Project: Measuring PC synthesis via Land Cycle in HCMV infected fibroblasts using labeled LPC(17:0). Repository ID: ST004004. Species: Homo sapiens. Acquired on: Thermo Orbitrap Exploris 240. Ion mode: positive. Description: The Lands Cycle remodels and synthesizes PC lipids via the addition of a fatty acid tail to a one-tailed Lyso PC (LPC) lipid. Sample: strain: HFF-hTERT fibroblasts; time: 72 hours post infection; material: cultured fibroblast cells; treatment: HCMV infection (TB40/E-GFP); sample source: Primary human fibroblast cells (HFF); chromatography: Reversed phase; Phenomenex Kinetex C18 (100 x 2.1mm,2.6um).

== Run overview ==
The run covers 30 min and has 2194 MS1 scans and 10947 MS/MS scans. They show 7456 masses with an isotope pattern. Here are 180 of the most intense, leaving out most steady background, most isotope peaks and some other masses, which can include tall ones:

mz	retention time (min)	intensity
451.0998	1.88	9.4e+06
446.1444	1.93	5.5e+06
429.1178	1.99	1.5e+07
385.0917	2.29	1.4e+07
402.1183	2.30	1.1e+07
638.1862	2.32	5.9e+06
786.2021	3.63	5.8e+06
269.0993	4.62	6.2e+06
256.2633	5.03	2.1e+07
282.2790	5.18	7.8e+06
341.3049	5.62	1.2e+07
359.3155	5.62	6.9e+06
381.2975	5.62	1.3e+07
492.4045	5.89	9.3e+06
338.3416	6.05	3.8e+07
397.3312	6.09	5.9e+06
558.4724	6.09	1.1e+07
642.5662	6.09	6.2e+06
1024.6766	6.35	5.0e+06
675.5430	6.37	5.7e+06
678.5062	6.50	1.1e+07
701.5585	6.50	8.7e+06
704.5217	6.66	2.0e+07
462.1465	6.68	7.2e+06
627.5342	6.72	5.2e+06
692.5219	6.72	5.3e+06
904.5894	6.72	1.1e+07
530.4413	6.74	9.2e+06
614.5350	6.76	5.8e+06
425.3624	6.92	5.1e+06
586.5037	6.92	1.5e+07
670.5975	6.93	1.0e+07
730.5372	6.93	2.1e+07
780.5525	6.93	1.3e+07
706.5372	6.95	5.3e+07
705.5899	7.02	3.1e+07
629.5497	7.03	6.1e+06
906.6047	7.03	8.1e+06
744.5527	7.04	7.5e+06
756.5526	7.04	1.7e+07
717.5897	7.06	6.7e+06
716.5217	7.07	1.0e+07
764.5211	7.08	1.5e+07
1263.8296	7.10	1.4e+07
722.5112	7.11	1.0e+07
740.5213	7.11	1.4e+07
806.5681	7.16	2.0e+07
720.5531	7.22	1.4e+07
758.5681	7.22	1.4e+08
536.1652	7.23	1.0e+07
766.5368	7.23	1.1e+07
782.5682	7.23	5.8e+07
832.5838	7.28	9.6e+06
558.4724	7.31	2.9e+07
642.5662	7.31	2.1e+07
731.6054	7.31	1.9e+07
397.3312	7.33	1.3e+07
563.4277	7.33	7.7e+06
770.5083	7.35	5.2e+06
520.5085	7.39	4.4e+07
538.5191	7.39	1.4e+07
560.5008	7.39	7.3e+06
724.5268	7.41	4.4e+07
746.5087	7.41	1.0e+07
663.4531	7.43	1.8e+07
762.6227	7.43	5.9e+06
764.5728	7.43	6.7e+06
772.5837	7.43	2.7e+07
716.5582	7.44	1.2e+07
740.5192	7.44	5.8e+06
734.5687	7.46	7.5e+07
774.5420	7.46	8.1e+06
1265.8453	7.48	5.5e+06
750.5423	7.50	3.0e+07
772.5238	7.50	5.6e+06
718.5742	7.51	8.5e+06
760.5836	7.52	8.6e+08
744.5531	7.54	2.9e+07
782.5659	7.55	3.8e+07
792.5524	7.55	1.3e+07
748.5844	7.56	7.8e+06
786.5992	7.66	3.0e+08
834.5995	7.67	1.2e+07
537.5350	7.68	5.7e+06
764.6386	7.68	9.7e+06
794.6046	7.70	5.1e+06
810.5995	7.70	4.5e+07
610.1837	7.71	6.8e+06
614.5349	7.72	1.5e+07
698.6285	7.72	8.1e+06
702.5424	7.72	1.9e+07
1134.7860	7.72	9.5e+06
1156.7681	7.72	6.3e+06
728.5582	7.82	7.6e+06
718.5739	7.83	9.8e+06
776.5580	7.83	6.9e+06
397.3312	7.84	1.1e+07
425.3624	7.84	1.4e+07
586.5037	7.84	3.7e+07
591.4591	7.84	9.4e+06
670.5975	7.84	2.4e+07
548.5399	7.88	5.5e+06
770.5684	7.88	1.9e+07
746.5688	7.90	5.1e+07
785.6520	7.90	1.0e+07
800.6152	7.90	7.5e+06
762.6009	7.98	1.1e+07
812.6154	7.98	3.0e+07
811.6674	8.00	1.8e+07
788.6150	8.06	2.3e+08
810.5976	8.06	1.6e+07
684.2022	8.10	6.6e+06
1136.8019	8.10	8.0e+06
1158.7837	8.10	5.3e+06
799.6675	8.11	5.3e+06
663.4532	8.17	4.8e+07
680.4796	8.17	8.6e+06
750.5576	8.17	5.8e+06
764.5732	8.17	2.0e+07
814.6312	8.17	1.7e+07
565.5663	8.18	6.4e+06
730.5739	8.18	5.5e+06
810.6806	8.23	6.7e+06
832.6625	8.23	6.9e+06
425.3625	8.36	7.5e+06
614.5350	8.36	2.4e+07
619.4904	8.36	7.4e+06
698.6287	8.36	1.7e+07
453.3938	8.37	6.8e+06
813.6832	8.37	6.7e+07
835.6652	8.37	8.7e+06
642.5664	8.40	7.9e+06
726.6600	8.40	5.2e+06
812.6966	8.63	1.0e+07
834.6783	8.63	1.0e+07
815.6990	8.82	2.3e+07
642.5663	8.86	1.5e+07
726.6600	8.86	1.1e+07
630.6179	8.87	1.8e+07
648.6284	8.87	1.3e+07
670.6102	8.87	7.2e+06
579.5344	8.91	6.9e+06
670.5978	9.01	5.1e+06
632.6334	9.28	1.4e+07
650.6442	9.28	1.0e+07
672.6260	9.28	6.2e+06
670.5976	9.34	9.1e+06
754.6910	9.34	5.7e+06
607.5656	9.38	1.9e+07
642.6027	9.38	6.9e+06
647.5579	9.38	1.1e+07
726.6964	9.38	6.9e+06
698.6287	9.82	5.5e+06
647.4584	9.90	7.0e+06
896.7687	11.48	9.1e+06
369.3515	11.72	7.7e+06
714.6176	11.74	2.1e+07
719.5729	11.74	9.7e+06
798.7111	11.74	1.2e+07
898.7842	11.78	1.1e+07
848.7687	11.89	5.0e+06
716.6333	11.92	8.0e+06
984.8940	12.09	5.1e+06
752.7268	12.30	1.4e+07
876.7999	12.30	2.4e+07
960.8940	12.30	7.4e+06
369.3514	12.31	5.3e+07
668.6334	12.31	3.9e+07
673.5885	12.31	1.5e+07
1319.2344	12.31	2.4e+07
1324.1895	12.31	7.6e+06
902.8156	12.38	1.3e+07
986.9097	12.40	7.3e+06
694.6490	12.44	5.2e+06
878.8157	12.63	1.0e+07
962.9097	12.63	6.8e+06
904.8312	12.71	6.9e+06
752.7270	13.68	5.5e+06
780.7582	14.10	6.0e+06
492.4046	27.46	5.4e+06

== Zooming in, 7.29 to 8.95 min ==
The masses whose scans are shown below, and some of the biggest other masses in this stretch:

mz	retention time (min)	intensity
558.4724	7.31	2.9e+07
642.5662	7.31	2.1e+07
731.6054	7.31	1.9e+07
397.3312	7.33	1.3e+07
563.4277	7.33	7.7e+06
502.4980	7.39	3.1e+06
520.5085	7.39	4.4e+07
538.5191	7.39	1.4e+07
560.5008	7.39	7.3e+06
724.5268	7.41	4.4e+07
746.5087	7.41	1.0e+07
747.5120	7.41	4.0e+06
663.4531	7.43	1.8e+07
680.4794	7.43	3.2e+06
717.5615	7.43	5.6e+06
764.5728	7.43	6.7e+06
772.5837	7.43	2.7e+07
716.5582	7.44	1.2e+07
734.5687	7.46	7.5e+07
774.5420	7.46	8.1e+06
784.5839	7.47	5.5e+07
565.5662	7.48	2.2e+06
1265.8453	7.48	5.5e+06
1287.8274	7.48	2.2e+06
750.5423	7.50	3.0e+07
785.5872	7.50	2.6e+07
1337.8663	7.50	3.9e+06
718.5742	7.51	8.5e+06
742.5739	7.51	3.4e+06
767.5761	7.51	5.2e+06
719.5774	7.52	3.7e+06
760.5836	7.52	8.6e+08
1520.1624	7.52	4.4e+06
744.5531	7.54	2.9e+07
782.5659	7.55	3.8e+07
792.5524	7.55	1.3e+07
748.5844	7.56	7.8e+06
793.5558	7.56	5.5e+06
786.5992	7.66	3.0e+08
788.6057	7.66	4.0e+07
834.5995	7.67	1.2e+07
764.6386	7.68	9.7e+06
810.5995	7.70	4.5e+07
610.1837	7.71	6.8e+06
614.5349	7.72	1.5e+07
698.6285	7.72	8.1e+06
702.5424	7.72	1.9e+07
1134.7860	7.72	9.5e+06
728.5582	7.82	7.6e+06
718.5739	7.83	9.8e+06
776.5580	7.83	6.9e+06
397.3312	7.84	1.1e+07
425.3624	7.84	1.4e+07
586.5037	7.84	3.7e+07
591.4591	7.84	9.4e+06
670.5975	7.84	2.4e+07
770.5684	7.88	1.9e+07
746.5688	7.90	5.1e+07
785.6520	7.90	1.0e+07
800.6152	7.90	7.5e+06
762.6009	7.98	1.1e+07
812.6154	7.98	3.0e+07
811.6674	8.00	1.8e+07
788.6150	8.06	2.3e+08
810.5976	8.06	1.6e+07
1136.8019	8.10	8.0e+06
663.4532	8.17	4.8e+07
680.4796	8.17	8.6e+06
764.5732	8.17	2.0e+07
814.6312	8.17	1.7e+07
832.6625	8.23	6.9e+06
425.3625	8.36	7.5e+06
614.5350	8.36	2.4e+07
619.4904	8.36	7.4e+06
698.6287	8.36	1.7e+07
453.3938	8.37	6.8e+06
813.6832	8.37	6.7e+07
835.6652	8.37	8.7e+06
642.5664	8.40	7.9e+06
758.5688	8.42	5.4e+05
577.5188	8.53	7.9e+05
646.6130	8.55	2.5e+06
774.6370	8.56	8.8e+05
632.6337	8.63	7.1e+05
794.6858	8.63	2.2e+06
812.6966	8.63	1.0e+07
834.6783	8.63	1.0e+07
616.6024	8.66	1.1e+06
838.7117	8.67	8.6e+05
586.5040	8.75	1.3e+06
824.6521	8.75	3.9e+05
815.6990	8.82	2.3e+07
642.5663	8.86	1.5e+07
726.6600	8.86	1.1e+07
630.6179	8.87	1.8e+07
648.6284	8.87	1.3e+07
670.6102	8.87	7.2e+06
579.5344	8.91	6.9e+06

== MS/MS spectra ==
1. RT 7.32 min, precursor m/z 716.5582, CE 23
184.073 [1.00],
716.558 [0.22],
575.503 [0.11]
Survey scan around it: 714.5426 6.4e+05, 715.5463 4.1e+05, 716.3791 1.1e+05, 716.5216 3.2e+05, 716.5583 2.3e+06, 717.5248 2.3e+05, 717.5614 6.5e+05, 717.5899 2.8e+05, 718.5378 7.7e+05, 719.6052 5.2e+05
Ion C40H79NO7P+, likely [M+H]+ of C40H78NO7P; structure open. Likely class: Glycerophospholipids.
Fragment ions: 716.558 C40H79NO7P+ (precursor); 575.503 C37H67O4+; 184.073 C5H15NO4P+

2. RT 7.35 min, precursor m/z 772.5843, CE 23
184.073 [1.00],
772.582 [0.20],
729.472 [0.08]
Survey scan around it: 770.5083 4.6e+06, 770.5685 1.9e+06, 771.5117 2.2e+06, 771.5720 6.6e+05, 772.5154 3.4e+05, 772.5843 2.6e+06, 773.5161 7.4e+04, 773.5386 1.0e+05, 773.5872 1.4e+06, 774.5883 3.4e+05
Composition C43H83NO8P+; not identified further. Likely class: Glycerophospholipids.
Fragment ions: 772.582 C43H83NO8P+ (precursor); 184.073 C5H15NO4P+

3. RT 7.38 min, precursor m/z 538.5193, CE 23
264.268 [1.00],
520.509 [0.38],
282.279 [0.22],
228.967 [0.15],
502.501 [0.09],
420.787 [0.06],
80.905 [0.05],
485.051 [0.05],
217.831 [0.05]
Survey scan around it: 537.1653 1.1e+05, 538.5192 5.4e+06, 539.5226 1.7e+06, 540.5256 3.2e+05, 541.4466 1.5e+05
ceramide; Cer 18:1;O2/16:0; C34H67NO3; [M+H]+.
Fragment ions: 520.509 C34H66NO2+; 282.279 C18H36NO+; 264.268 C18H34N+

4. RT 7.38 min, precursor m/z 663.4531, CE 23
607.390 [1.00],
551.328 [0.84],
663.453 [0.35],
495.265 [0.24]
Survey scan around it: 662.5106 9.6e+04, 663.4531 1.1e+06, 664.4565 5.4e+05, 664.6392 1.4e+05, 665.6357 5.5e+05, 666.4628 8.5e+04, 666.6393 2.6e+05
[M+H]+ of C42H63O4P, probably Tris(2,4-di-tert-butylphenyl)phosphate, CC(C)(C)c1ccc(OP(=O)(Oc2ccc(C(C)(C)C)cc2C(C)(C)C)Oc2ccc(C(C)(C)C)cc2C(C)(C)C)c(C(C)(C)C)c1. Likely class: Organic phosphoric acids and derivatives.
Chance of each structure for C42H63O4P [M+H]+: Tris(2,4-di-tert-butylphenyl)phosphate, CC(C)(C)c1ccc(OP(=O)(Oc2ccc(C(C)(C)C)cc2C(C)(C)C)Oc2ccc(C(C)(C)C)cc2C(C)(C)C)c(C(C)(C)C)c1 0.78; other 0.22
Fragment ions: 663.453 C42H64O4P+ (precursor); 607.390 C38H56O4P+; 551.328 C34H48O4P+; 495.265 C30H40O4P+

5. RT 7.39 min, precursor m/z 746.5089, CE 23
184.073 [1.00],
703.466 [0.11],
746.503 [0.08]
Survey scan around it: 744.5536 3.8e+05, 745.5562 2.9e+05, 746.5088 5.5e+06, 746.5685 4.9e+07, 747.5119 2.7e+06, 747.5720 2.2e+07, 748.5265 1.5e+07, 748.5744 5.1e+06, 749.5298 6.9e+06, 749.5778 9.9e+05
Ion formula probably C41H74NNaO7P+. The spectrum may be mixed.
Fragment ions: 746.503 C41H74NNaO7P+ (precursor); 703.466 C39H69NaO7P+

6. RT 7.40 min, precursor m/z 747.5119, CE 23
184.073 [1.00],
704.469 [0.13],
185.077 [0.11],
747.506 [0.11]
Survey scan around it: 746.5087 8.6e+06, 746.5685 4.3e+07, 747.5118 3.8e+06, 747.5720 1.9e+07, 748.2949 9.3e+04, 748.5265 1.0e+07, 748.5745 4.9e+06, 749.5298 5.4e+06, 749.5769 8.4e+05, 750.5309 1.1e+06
Ion formula probably C41H74NNaO7P+. Likely class: Glycerophospholipids. What was isolated is the M+1 isotope of that ion. The spectrum may be mixed.

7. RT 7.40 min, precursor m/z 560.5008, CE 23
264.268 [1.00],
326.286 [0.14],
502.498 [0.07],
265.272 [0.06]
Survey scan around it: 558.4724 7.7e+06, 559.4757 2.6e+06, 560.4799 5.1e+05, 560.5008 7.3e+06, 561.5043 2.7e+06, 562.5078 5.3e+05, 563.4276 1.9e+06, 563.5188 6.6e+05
Appears at about the same time as scan 3, and together they fit one molecule, C34H67NO3, as [M+H]+ there and [M+Na]+ here. Likely the lipid Cer 34:1;O2 (C34H67NO3, [M+Na]+). This ion alone may not settle the call.
Fragment ions: 502.498 C34H64NO+; 264.268 C18H34N+

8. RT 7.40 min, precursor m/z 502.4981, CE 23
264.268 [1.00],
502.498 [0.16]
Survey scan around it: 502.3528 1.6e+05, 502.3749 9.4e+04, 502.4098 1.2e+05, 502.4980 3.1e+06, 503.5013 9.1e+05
Appears at about the same time as scan 3, and together they fit one molecule, C34H67NO3, as [M+H]+ there and [M+H-2H2O]+ here. Likely the lipid Cer 34:1;O2 (C34H67NO3, [M+H-2H2O]+).
Fragment ions: 502.498 C34H64NO+ (precursor); 264.268 C18H34N+

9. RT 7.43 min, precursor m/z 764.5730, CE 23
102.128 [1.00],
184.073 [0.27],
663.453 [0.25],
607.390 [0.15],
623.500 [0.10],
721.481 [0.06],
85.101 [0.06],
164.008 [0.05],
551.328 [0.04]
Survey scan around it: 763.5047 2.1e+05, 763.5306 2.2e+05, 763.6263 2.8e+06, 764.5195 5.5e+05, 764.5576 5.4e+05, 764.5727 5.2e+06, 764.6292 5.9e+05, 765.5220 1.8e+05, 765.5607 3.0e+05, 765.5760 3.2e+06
No confident match or formula.

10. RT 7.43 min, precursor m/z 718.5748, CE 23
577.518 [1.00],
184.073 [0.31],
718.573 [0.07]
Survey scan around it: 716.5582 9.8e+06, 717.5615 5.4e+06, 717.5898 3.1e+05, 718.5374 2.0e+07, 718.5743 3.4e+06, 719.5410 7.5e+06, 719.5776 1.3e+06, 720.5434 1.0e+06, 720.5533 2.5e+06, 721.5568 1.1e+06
Tentatively the lipid PC O-32:1 (C40H80NO7P, [M+H]+). The spectrum may be mixed.
Fragment ions: 718.573 C40H81NO7P+ (precursor); 577.518 C37H69O4+; 184.073 C5H15NO4P+

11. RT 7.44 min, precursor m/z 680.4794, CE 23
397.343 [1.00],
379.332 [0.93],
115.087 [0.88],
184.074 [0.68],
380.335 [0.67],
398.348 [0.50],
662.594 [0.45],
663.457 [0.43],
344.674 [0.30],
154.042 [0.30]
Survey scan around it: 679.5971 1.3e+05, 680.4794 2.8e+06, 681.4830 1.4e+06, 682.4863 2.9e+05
Comes out with scan 4, and the two masses fit one molecule, C42H63O4P, as [M+H]+ there and [M+NH4]+ here. The ion is then C42H67NO4P+.

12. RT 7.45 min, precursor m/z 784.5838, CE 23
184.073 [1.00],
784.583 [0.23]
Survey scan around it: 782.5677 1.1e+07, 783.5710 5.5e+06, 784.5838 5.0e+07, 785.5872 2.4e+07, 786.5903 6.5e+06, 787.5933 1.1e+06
Ion C44H83NO8P+, likely [M+H]+ of C44H82NO8P; structure open. A better scan would help confirm this.
Fragment ions: 784.583 C44H83NO8P+ (precursor); 184.073 C5H15NO4P+

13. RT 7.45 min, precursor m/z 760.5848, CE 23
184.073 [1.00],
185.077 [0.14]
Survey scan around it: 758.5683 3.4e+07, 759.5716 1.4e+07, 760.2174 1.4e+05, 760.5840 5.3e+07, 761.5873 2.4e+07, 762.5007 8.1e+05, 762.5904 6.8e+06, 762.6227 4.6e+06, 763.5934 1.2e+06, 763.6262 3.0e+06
Ion C42H83NO8P+, likely [M+H]+ of C42H82NO8P; structure open. Likely class: Glycerophospholipids.
Fragment ions: 184.073 C5H15NO4P+

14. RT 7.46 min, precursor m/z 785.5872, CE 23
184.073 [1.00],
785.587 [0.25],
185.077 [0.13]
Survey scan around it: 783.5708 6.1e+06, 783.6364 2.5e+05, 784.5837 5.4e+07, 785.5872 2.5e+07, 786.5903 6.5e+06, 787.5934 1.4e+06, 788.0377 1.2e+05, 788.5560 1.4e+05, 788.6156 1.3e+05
Likely the lipid PC 36:3 (C44H82NO8P, [M+H]+). What was isolated is the M+1 isotope of that ion.

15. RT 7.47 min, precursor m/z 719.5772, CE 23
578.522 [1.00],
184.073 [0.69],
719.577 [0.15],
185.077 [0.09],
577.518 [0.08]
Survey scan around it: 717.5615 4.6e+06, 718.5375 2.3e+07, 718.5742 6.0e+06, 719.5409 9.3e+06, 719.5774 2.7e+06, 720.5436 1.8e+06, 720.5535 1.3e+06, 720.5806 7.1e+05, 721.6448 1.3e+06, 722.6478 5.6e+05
Composition C40H81NO7P+; not identified further. What was isolated is the M+1 isotope of that ion. The spectrum may be mixed.

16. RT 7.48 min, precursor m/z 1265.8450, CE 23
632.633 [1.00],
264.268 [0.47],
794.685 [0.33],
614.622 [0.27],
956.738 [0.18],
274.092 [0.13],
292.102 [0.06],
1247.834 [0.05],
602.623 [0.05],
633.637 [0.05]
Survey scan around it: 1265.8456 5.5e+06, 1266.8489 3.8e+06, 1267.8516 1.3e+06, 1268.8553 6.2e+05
Composition C65H121N2O21+; not identified further. Much of the strong signal is not assigned to this ion.

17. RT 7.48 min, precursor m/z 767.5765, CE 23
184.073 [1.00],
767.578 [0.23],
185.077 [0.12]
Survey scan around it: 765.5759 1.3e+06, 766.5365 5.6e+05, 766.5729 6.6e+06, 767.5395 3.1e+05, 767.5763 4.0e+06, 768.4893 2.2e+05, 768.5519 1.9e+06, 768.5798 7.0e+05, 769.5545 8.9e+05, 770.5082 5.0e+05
Composition C44H81NO7P+; not identified further. Likely class: Glycerophospholipids. What was isolated is the M+1 isotope of that ion.

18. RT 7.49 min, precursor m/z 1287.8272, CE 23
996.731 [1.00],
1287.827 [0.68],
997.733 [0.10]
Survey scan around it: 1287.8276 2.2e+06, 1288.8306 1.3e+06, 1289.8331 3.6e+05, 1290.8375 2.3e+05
Ion C65H120N2NaO21+, likely [M+Na]+ of C65H120N2O21; structure open. Likely class: Sphingolipids.
Chance of each structure for C65H120N2O21 [M+Na]+: GM3 d18:1/24:0, CCCCCCCCCCCCCC=CC(O)C(COC1OC(CO)C(OC2OC(CO)C(O)C(OC3(C(=O)O)CC(O)C(NC(C)=O)C(C(O)C(O)CO)O3)C2O)C(O)C1O)NC(=O)CCCCCCCCCCCCCCCCCCCCCCC 0.14; CCCCCCCCCCCCCCCCCCCCCC=CC(O)C(COC1OC(CO)C(OC2OC(CO)C(O)C(OC3(C(=O)O)CC(O)C(NC(C)=O)C(C(O)C(O)CO)O3)C2O)C(O)C1O)NC(=O)CCCCCCCCCCCCCCC 0.05; CCCCCCCCCCCCCCCCCCCC=CC(O)C(COC1OC(CO)C(OC2OC(CO)C(O)C(OC3(C(=O)O)CC(O)C(NC(C)=O)C(C(O)C(O)CO)O3)C2O)C(O)C1O)NC(=O)CCCCCCCCCCCCCCCCC 0.04; GM3 d20:1/22:0, CCCCCCCCCCCCCCCC=CC(O)C(COC1OC(CO)C(OC2OC(CO)C(O)C(OC3(C(=O)O)CC(O)C(NC(C)=O)C(C(O)C(O)CO)O3)C2O)C(O)C1O)NC(=O)CCCCCCCCCCCCCCCCCCCCC 0.03; other 0.74
Fragment ions: 1287.827 C65H120N2NaO21+ (precursor); 996.731 C54H103NNaO13+

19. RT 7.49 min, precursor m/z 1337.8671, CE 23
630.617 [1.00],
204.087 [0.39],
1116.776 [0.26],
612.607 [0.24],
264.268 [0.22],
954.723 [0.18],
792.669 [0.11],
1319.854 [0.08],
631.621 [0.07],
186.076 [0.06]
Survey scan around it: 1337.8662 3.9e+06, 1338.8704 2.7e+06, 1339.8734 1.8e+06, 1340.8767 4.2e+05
Composition C68H125N2O23+; not identified further. Much of the strong signal is not assigned to this ion.

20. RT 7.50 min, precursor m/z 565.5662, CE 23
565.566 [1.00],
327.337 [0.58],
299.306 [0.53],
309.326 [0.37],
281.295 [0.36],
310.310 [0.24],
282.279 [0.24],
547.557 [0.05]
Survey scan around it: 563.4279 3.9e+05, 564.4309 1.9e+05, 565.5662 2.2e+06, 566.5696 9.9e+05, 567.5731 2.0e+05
Likely N-[2-(hexadecanoylamino)ethyl]octadecanamide, CCCCCCCCCCCCCCCCCC(=O)NCCNC(=O)CCCCCCCCCCCCCCC or a close isomer (C36H72N2O2, [M+H]+).
Fragment ions: 565.566 C36H73N2O2+ (precursor); 547.557 C36H71N2O+; 327.337 C20H43N2O+; 310.310 C20H40NO+; 309.326 C20H41N2+; 299.306 C18H39N2O+; 282.279 C18H36NO+; 281.295 C18H37N2+

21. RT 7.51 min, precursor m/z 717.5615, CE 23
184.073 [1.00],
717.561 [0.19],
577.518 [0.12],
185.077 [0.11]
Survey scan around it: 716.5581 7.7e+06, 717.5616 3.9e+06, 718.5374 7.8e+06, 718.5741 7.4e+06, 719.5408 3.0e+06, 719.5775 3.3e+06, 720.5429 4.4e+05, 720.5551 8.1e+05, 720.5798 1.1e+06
[M+H]+ of PC O-32:2, C40H78NO7P. What was isolated is the M+1 isotope of that ion.

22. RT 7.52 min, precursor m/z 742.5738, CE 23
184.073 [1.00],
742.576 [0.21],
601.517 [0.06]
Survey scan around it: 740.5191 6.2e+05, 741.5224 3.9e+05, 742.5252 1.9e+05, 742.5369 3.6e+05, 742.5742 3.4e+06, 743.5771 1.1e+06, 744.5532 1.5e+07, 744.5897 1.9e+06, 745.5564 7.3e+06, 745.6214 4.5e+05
Likely the lipid PC 34:1 (C42H82NO8P, [M+H-H2O]+). This ion alone may not settle the call.
Fragment ions: 742.576 C42H81NO7P+ (precursor); 601.517 C39H69O4+; 184.073 C5H15NO4P+

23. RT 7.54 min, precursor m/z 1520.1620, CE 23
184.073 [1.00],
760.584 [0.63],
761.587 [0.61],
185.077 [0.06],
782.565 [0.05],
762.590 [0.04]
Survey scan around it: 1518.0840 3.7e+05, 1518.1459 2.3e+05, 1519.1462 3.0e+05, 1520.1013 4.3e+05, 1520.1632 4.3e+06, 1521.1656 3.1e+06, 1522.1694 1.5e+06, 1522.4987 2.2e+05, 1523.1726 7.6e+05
Comes out with scan 22, and the two masses fit one molecule, C42H82NO8P, as [M+H-H2O]+ there and [2M+H]+ here. So this ion is probably C84H165N2O16P2+.

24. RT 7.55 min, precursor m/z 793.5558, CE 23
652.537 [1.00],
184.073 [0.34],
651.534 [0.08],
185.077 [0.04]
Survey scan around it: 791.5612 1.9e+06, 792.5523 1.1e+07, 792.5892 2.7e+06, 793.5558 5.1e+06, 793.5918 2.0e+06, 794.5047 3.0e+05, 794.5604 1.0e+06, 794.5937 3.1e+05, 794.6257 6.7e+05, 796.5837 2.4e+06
Composition C45H79NO8P+; not identified further. What was isolated is the M+1 isotope of that ion.

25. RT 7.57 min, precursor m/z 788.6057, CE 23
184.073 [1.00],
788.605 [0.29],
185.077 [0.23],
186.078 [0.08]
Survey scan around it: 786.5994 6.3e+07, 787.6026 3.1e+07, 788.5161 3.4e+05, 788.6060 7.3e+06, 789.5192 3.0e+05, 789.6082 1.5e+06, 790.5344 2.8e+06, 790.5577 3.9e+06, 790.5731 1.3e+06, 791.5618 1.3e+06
Composition C44H85NO8P+; not identified further. What was isolated is the M+2 isotope of that ion.

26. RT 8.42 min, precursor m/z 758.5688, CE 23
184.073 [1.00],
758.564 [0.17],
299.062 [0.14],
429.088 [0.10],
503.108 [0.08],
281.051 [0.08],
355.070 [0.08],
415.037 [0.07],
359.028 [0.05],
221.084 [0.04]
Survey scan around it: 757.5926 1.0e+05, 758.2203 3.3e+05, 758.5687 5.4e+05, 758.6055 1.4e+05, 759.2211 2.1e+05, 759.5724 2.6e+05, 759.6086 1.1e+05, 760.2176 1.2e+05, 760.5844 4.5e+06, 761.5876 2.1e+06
Ion C42H81NO8P+, likely [M+H]+ of C42H80NO8P; structure open. The spectrum may be mixed.
Fragment ions: 758.564 C42H81NO8P+ (precursor); 184.073 C5H15NO4P+

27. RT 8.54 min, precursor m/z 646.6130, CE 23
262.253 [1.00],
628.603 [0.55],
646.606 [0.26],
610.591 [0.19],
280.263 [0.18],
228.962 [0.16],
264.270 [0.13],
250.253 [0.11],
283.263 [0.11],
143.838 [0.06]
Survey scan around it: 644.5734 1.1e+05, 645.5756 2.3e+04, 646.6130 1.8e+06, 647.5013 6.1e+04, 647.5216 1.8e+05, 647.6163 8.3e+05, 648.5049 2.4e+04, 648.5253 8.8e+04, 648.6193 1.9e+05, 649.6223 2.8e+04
Ion C42H80NO3+, likely [M+H]+ of C42H79NO3; structure open. Likely class: Fatty Acyls.
Fragment ions: 646.606 C42H80NO3+ (precursor); 628.603 C42H78NO2+; 610.591 C42H76NO+; 283.263 C18H35O2+; 280.263 C18H34NO+; 264.270 C18H34N+; 262.253 C18H32N+; 250.253 C17H32N+

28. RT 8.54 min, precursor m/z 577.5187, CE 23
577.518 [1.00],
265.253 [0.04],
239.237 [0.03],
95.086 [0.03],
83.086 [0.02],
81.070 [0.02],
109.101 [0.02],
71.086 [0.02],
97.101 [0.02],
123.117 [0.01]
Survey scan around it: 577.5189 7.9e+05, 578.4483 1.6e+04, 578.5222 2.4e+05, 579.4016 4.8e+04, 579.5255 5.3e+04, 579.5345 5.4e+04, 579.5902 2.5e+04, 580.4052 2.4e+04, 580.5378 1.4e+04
Composition C37H69O4+; not identified further. Likely class: Glycerolipids.
Fragment ions: 577.518 C37H69O4+ (precursor); 265.253 C18H33O+; 239.237 C16H31O+; 123.117 C9H15+; 109.101 C8H13+; 97.101 C7H13+; 95.086 C7H11+; 83.086 C6H11+; 81.070 C6H9+; 71.086 C5H11+

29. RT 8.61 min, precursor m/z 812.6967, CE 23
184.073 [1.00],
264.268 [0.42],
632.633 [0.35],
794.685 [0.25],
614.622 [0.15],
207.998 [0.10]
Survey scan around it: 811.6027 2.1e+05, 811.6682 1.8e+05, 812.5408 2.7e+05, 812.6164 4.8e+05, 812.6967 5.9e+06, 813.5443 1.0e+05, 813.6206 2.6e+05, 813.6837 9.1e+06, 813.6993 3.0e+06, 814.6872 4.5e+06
Lipid: HexCer 18:1;O2/24:0 (C48H93NO8, [M+H]+).
Fragment ions: 794.685 C48H92NO7+; 632.633 C42H82NO2+; 614.622 C42H80NO+; 264.268 C18H34N+

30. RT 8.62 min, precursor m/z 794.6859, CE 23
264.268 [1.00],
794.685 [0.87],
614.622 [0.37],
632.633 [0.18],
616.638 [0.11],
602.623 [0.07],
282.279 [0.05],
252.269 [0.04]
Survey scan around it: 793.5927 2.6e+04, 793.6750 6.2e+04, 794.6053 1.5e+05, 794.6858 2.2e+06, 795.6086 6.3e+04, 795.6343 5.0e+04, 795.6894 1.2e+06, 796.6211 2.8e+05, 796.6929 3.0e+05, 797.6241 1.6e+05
Elutes with scan 29, and the two masses fit one molecule, C48H93NO8, as [M+H]+ there and [M+H-H2O]+ here. The ion is then C48H92NO7+.
Fragment ions: 794.685 C48H92NO7+ (precursor); 632.633 C42H82NO2+; 616.638 C42H82NO+; 614.622 C42H80NO+; 602.623 C41H80NO+; 282.279 C18H36NO+; 264.268 C18H34N+; 252.269 C17H34N+

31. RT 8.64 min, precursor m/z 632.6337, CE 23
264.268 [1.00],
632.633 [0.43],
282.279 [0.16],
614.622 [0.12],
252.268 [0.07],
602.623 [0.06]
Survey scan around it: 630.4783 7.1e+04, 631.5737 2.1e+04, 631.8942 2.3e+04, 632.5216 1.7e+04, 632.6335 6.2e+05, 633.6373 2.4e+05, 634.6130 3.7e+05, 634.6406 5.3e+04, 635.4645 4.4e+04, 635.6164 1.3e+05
Appears at about the same time as scan 29, which has this ion among its fragments, so it may be a piece broken off in the ion source. From this scan alone: Composition C42H82NO2+; not identified further. Likely class: Sphingolipids.
Fragment ions: 632.633 C42H82NO2+ (precursor); 614.622 C42H80NO+; 602.623 C41H80NO+; 282.279 C18H36NO+; 264.268 C18H34N+; 252.268 C17H34N+

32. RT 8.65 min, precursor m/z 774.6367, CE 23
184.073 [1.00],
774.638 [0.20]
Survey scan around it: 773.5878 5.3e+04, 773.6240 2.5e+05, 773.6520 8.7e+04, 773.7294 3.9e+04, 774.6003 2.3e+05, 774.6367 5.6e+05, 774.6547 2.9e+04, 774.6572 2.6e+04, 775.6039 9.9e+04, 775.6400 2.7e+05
Ion C44H89NO7P+, likely [M+H]+ of C44H88NO7P; structure open. Likely class: Glycerophospholipids.
Fragment ions: 774.638 C44H89NO7P+ (precursor); 184.073 C5H15NO4P+

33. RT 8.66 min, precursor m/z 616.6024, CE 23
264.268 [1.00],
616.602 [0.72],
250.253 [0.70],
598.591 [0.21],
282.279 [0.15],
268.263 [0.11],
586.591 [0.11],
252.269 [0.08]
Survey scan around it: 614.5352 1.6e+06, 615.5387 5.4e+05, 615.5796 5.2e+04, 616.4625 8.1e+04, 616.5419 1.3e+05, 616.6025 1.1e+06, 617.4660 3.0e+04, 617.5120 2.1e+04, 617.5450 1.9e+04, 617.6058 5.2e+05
ceramide; Cer 41:2;O2; C41H79NO3; [M+H-H2O]+. Sum composition; the individual chains are not resolved.
Fragment ions: 616.602 C41H78NO2+ (precursor); 598.591 C41H76NO+; 586.591 C40H76NO+; 282.279 C18H36NO+; 268.263 C17H34NO+; 264.268 C18H34N+; 252.269 C17H34N+; 250.253 C17H32N+

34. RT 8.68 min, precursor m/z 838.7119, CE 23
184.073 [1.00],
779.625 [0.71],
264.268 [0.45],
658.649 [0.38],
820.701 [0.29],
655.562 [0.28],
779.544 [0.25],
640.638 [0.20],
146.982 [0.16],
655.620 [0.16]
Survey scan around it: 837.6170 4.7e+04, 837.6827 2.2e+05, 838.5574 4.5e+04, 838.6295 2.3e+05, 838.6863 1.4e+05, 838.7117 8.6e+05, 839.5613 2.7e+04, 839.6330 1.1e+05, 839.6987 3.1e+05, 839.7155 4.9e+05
The fragments point to hexosylceramide: HexCer 18:1;O2/26:1, C50H95NO8, [M+H]+.
Fragment ions: 820.701 C50H94NO7+; 658.649 C44H84NO2+; 640.638 C44H82NO+; 264.268 C18H34N+

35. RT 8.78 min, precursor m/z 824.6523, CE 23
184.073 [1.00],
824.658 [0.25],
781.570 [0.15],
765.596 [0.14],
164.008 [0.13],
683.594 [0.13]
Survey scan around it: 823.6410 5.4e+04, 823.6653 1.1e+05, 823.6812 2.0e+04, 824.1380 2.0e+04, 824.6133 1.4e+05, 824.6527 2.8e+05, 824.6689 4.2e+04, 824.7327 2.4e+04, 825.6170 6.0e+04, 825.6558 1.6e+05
Lipid: PC O-40:4 (C48H90NO7P, [M+H]+).
Fragment ions: 824.658 C48H91NO7P+ (precursor); 184.073 C5H15NO4P+

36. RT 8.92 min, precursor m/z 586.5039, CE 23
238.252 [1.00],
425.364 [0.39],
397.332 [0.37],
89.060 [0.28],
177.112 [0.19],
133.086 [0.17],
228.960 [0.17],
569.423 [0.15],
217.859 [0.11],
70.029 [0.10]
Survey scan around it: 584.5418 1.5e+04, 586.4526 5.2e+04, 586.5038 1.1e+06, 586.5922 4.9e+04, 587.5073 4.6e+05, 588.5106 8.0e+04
Composition C34H68NO6+; not identified further. Likely class: Glycerolipids.
Fragment ions: 425.364 C26H49O4+; 397.332 C24H45O4+; 238.252 C16H32N+

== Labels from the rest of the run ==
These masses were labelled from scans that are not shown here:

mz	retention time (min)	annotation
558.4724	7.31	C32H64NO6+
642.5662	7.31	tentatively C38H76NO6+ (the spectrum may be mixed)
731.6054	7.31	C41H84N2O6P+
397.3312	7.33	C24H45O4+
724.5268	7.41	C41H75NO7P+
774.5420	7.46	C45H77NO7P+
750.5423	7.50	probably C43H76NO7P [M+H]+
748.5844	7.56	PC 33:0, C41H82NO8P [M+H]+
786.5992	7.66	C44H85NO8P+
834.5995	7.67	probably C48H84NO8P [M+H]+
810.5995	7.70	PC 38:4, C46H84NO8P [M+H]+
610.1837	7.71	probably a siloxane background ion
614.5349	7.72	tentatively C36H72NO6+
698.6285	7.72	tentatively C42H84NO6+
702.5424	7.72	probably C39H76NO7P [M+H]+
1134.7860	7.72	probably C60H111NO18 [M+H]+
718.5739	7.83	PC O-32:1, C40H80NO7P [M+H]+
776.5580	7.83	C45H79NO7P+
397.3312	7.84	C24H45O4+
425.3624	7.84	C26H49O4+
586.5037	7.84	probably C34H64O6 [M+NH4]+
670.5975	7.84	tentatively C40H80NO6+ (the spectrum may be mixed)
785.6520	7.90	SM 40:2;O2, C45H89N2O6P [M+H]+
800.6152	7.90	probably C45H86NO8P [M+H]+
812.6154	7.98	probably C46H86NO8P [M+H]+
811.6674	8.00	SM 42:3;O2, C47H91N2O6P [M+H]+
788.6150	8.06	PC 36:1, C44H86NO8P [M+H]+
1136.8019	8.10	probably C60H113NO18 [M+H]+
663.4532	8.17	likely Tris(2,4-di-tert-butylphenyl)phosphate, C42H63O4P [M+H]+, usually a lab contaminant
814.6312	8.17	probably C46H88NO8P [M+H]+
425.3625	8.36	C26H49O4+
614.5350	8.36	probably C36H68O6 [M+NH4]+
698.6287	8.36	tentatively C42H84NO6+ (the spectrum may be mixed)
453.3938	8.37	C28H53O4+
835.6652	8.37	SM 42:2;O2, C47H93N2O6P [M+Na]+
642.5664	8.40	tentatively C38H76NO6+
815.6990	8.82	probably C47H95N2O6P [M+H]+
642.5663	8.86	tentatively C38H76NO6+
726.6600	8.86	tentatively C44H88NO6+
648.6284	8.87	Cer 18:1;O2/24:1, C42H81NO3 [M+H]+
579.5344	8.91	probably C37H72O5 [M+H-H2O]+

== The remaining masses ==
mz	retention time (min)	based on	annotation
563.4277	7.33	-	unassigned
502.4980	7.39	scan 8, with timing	probably [M+H-2H2O]+ of the molecule that gives 538.5191 (Cer 18:1;O2/16:0)
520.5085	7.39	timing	probably [M+H-H2O]+ of the molecule that gives 538.5191 (Cer 18:1;O2/16:0)
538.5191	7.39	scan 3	Cer 18:1;O2/16:0, C34H67NO3 [M+H]+
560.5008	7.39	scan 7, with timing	probably [M+Na]+ of the molecule that gives 538.5191 (Cer 18:1;O2/16:0)
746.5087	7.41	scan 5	tentatively C41H74NNaO7P+ (the spectrum may be mixed)
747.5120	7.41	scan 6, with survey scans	probably an isotope peak of 746.5087
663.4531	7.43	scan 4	likely Tris(2,4-di-tert-butylphenyl)phosphate, C42H63O4P [M+H]+, usually a lab contaminant
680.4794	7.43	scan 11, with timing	probably [M+NH4]+ of the molecule that gives 663.4531 (likely Tris(2,4-di-tert-butylphenyl)phosphate), usually a lab contaminant
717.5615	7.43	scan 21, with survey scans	probably an isotope peak of 716.5582
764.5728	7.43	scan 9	unassigned
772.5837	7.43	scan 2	C43H83NO8P+
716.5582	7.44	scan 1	probably C40H78NO7P [M+H]+
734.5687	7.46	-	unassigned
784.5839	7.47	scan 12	probably C44H82NO8P [M+H]+
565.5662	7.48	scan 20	likely N-[2-(hexadecanoylamino)ethyl]octadecanamide or an isomer, C36H72N2O2 [M+H]+, usually a lab contaminant
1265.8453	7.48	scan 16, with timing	probably [M+H]+ of the molecule that gives 1287.8274 (C65H120N2O21)
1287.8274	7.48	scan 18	probably C65H120N2O21 [M+Na]+
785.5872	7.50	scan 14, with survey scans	probably an isotope peak of 784.5839
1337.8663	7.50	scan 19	probably C68H125N2O23+ (the spectrum may be mixed)
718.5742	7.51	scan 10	tentatively PC O-32:1, C40H80NO7P [M+H]+ (the spectrum may be mixed)
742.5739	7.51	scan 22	likely PC 34:1, C42H82NO8P [M+H-H2O]+
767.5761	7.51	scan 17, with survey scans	probably an isotope peak of 766.5728
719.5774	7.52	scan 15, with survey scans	probably an isotope peak of 718.5742
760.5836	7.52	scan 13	probably C42H82NO8P [M+H]+
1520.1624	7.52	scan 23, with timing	probably [2M+H]+ of the molecule that gives 742.5739 (likely PC 34:1)
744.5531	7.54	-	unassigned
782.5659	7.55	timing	probably [M+Na]+ of the molecule that gives 760.5836 (C42H82NO8P)
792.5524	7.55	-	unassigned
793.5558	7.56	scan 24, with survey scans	probably an isotope peak of 792.5524
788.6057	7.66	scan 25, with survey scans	probably an isotope peak of 786.5992
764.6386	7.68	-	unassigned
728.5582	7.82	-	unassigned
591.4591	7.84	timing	probably [M+Na]+ of the molecule that gives 586.5037 (C34H64O6)
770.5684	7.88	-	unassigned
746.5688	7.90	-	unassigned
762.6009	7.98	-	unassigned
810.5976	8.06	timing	probably [M+Na]+ of the molecule that gives 788.6150 (PC 36:1)
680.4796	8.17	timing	probably [M+NH4]+ of the molecule that gives 663.4532 (likely Tris(2,4-di-tert-butylphenyl)phosphate), usually a lab contaminant
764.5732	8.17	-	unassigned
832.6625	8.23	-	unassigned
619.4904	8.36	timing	probably [M+Na]+ of the molecule that gives 614.5350 (C36H68O6)
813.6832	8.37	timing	probably [M+H]+ of the molecule that gives 835.6652 (SM 42:2;O2)
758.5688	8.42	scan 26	probably C42H80NO8P [M+H]+ (the spectrum may be mixed)
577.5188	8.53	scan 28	C37H69O4+
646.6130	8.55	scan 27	probably C42H79NO3 [M+H]+
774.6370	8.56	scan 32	probably C44H88NO7P [M+H]+
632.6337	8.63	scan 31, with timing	C42H82NO2+, probably an in-source fragment of the molecule that gives 812.6966 (HexCer 18:1;O2/24:0)
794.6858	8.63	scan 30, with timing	probably [M+H-H2O]+ of the molecule that gives 812.6966 (HexCer 18:1;O2/24:0)
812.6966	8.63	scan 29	HexCer 18:1;O2/24:0, C48H93NO8 [M+H]+
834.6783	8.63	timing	probably [M+Na]+ of the molecule that gives 812.6966 (HexCer 18:1;O2/24:0)
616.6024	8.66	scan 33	Cer 41:2;O2, C41H79NO3 [M+H-H2O]+
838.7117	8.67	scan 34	HexCer 18:1;O2/26:1, C50H95NO8 [M+H]+
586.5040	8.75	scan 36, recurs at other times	C34H68NO6+ (perhaps background, or a peak's tail)
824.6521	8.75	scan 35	PC O-40:4, C48H90NO7P [M+H]+
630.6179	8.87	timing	probably [M+H-H2O]+ of the molecule that gives 648.6284 (Cer 18:1;O2/24:1)
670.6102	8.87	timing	probably [M+Na]+ of the molecule that gives 648.6284 (Cer 18:1;O2/24:1)

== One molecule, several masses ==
- At 7.39 min, 4 masses probably come from one molecule, Cer 18:1;O2/16:0 (C34H67NO3): 538.5191 [M+H]+, 560.5008 [M+Na]+, 520.5085 [M+H-H2O]+ and 502.4980 [M+H-2H2O]+.
- At 7.43 min, 2 masses probably come from one molecule, likely Tris(2,4-di-tert-butylphenyl)phosphate (C42H63O4P), usually a lab contaminant: 663.4531 [M+H]+ and 680.4794 [M+NH4]+.
- At 7.48 min, 2 masses probably come from one molecule, C65H120N2O21: 1287.8274 [M+Na]+ and 1265.8453 [M+H]+.
- At 7.51 min, 2 masses probably come from one molecule, likely PC 34:1 (C42H82NO8P): 742.5739 [M+H-H2O]+ and 1520.1624 [2M+H]+.
- At 7.52 min, 2 masses probably come from one molecule, C42H82NO8P: 760.5836 [M+H]+ and 782.5659 [M+Na]+.
- At 7.84 min, 2 masses probably come from one molecule, C34H64O6: 586.5037 [M+NH4]+ and 591.4591 [M+Na]+.
- At 8.06 min, 2 masses probably come from one molecule, PC 36:1 (C44H86NO8P): 788.6150 [M+H]+ and 810.5976 [M+Na]+.
- At 8.17 min, 2 masses probably come from one molecule, likely Tris(2,4-di-tert-butylphenyl)phosphate (C42H63O4P), usually a lab contaminant: 663.4532 [M+H]+ and 680.4796 [M+NH4]+.
- At 8.36 min, 2 masses probably come from one molecule, C36H68O6: 614.5350 [M+NH4]+ and 619.4904 [M+Na]+.
- At 8.37 min, 2 masses probably come from one molecule, SM 42:2;O2 (C47H93N2O6P): 835.6652 [M+Na]+ and 813.6832 [M+H]+.
- At 8.63 min, 4 masses probably come from one molecule, HexCer 18:1;O2/24:0 (C48H93NO8): 812.6966 [M+H]+, 834.6783 [M+Na]+, 794.6858 [M+H-H2O]+ and 632.6337 fragment.
- At 8.87 min, 3 masses probably come from one molecule, Cer 18:1;O2/24:1 (C42H81NO3): 648.6284 [M+H]+, 670.6102 [M+Na]+ and 630.6179 [M+H-H2O]+.